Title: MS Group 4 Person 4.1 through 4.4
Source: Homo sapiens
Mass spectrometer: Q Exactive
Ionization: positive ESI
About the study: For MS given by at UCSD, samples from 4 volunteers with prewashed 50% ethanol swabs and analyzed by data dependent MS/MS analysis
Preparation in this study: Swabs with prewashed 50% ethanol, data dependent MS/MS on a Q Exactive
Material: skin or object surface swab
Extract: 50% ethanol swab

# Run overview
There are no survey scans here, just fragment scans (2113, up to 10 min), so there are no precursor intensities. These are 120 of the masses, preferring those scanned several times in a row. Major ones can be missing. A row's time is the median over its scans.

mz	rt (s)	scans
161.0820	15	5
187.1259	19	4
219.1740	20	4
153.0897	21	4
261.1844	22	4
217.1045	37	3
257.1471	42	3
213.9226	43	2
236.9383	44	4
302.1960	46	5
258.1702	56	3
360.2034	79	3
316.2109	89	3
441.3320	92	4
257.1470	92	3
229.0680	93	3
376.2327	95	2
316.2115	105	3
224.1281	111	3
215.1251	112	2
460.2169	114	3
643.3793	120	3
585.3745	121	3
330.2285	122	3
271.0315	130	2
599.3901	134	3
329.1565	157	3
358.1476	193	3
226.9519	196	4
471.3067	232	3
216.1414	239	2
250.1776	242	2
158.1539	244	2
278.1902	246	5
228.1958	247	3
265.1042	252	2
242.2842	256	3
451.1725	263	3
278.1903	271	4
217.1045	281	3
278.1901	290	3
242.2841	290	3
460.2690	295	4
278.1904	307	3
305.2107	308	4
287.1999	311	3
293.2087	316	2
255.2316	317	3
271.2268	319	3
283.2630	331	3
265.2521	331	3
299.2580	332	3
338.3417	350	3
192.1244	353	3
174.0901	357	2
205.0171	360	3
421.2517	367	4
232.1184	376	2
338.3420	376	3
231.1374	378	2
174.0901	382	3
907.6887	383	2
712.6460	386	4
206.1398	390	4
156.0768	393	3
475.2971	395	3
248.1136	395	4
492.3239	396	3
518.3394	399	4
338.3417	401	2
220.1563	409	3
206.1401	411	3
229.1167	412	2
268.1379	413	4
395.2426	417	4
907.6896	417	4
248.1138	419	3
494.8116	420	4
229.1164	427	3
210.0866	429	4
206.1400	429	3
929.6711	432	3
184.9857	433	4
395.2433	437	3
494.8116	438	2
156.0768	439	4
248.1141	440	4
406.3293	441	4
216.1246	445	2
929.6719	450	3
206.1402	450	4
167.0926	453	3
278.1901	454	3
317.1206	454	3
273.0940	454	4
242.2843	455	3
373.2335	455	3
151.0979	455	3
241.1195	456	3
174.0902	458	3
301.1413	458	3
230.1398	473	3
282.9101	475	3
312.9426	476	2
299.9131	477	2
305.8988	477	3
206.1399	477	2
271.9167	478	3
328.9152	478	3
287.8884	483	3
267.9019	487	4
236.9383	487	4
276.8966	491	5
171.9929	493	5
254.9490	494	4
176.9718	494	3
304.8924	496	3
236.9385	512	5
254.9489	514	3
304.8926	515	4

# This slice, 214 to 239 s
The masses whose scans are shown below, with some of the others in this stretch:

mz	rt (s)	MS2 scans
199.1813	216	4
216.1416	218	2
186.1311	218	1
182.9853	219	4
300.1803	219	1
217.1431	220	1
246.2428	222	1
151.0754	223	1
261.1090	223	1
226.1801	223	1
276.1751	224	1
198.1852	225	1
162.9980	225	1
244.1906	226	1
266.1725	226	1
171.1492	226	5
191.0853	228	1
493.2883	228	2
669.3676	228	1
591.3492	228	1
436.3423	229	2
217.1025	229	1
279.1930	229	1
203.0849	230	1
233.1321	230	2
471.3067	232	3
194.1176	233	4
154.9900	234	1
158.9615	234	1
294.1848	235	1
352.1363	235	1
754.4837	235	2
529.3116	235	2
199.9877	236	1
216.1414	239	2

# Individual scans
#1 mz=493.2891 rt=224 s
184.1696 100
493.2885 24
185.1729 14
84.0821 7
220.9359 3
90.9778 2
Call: Best ion formula, uncertain: C24H42N2NaO7+. A better scan would help confirm this. (p = 0.62).
Assigned peaks: 184.1696 C11H22NO+; 493.2885 C24H42N2NaO7+ (precursor)

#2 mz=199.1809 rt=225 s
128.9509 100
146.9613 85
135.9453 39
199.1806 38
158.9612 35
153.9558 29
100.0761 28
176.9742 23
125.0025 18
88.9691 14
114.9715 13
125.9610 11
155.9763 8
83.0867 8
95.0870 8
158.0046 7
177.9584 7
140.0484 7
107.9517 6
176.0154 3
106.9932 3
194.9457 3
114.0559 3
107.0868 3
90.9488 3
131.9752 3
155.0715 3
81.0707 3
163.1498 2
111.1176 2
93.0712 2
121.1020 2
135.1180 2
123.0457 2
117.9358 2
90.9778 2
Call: Best ion formula, uncertain: C11H23N2O+. The call may need more than this one scan. Some main peaks are unassigned, so the spectrum may be mixed.

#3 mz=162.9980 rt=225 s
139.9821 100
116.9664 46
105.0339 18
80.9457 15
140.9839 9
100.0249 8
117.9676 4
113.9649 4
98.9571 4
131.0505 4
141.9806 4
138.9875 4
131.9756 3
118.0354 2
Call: Likely inorganic or metal-containing ion. (p = 0.80)

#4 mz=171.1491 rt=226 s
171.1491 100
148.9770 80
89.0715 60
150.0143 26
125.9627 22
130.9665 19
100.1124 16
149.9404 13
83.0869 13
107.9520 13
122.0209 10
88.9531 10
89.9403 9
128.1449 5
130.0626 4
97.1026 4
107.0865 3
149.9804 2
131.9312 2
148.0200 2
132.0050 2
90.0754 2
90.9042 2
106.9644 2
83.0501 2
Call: The ion is C9H19N2O+. A better scan would help confirm this.

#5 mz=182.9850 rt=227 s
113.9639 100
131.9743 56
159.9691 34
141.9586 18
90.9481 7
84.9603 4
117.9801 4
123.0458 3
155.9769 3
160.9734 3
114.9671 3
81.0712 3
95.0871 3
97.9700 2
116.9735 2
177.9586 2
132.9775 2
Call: Likely inorganic or metal-containing ion. (p = 0.80)

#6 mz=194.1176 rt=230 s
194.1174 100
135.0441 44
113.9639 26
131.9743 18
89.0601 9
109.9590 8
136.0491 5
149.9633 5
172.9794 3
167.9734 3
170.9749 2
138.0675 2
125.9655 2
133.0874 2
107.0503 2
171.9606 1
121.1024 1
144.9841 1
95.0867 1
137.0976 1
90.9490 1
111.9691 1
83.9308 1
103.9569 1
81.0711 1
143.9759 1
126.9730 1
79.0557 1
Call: Best ion formula, uncertain: C11H16NO2+.

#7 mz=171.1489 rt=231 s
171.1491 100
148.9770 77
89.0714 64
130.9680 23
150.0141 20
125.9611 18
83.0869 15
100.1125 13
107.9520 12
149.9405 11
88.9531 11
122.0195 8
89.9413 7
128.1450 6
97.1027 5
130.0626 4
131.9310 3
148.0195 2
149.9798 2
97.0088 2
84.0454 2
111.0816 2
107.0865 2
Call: The ion is C9H19N2O+. A better scan would help confirm this.

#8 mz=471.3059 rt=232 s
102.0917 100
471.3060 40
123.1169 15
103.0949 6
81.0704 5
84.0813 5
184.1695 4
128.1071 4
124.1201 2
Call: Best ion formula, uncertain: C24H43N2O7+. (p = 0.80).
Assigned peaks: 81.0704 C6H9+; 84.0813 C5H10N+; 102.0917 C5H12NO+; 123.1169 C9H15+; 128.1071 C7H14NO+; 184.1695 C11H22NO+; 471.3060 C24H43N2O7+ (precursor)

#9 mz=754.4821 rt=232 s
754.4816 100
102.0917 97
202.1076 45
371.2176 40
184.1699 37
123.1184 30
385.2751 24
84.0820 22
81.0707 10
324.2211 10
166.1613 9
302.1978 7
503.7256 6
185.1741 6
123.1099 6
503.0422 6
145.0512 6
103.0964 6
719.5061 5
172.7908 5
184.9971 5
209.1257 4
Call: Small ions: 145.0512 C7H5N4+, 102.0917 C5H12NO+. No formula scored well. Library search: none.

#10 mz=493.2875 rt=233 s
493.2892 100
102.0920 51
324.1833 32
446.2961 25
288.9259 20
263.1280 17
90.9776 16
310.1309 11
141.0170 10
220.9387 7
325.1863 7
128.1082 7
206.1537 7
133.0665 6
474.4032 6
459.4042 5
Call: Best ion formula, uncertain: C24H42N2NaO7+. A better scan would help confirm this.

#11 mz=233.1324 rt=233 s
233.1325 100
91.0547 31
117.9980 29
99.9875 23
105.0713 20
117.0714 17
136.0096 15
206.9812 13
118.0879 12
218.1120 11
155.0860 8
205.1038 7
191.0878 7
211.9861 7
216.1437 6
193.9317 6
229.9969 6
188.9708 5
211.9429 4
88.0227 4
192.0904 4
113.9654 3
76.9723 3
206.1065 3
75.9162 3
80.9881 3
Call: The ion is C18H17+. A better scan would help confirm this.

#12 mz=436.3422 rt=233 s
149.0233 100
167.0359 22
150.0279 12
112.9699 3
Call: C26H46NO4+; most likely C26H42O4 as [M+NH4]+. No structure assigned. (p = 0.84). Class: Benzene and substituted derivatives.
Chance of each structure for C26H42O4 [M+NH4]+: Dinonyl phthalate, CCCCCCCCCOC(=O)c1ccccc1C(=O)OCCCCCCCCC, p=0.10; dinonan-2-yl benzene-1,3-dicarboxylate, CCCCCCCC(C)OC(=O)c1cccc(C(=O)OC(C)CCCCCCC)c1, p=0.03; Di(2,6-dimethyl-4-heptyl) phthalate, CC(C)CC(CC(C)C)OC(=O)c1ccccc1C(=O)OC(CC(C)C)CC(C)C, p=0.03; other, p=0.84
Assigned peaks: 149.0233 C8H5O3+

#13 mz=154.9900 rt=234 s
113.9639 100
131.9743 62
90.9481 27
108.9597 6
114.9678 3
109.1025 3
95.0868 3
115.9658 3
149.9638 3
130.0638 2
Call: Likely inorganic or metal-containing ion. (p = 0.80)

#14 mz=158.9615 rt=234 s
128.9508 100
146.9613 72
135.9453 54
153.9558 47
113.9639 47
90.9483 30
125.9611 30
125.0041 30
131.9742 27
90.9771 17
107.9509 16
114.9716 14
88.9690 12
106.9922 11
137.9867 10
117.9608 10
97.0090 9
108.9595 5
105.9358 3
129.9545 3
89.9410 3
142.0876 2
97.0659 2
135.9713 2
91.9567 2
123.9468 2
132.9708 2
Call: Likely salt cluster ion. (p = 0.80)

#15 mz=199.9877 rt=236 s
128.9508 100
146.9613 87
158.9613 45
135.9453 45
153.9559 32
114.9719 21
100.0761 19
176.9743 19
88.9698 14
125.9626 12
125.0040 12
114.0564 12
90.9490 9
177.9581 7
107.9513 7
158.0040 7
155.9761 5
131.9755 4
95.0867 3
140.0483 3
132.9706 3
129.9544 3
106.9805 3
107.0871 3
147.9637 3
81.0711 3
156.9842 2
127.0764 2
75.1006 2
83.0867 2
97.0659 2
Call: Likely inorganic or metal-containing ion. (p = 0.80)

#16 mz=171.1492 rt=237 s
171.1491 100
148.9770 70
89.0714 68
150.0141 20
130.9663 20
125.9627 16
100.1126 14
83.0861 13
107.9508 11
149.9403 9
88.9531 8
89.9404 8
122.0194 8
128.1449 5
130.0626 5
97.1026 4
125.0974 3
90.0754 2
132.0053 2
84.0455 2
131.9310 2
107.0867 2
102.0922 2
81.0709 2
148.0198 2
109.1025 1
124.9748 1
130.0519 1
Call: Best ion formula, uncertain: C9H19N2O+.

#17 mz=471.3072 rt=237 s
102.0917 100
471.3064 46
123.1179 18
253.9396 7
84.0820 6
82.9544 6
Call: Best ion formula, uncertain: C24H43N2O7+. A better scan would help confirm this. (p = 0.73).
Assigned peaks: 84.0820 C5H10N+; 102.0917 C5H12NO+; 123.1179 C9H15+; 471.3064 C24H43N2O7+ (precursor)

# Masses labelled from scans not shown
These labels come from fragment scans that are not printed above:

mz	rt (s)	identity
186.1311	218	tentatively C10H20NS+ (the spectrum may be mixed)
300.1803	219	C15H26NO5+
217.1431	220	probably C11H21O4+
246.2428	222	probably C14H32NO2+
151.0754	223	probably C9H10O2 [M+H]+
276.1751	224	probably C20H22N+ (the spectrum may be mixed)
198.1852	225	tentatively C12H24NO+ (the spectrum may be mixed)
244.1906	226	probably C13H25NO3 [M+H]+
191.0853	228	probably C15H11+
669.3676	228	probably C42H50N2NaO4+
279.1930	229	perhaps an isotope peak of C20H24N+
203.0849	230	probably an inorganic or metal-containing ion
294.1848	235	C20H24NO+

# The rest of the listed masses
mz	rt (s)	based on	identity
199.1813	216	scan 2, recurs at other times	tentatively C11H23N2O+ (the spectrum may be mixed) (perhaps background, or a peak's tail)
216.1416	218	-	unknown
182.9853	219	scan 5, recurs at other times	probably an inorganic or metal-containing ion (perhaps background, or a peak's tail)
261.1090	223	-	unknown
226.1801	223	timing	probably [M+H-H2O]+ of the molecule that gives 244.1906 (C13H25NO3)
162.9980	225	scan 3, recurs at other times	probably an inorganic or metal-containing ion (perhaps background, or a peak's tail)
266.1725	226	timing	probably [M+Na]+ of the molecule that gives 244.1906 (C13H25NO3)
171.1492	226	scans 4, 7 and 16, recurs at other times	probably C9H19N2O+ (perhaps background, or a peak's tail)
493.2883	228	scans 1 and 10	tentatively C24H42N2NaO7+
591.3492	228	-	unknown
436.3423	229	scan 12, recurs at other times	probably C26H42O4 [M+NH4]+ (perhaps background, or a peak's tail)
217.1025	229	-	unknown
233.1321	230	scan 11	probably C18H17+
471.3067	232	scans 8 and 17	tentatively C24H43N2O7+
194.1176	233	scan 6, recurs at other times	tentatively C11H16NO2+ (perhaps background, or a peak's tail)
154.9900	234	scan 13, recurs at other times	probably an inorganic or metal-containing ion (perhaps background, or a peak's tail)
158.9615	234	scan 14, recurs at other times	probably a salt cluster ion (perhaps background, or a peak's tail)
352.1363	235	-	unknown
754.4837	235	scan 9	unknown
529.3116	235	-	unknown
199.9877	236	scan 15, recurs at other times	probably an inorganic or metal-containing ion (perhaps background, or a peak's tail)
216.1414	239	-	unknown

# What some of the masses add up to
- At 226 s, 3 masses probably come from one molecule, C13H25NO3: 244.1906 [M+H]+, 266.1725 [M+Na]+ and 226.1801 [M+H-H2O]+.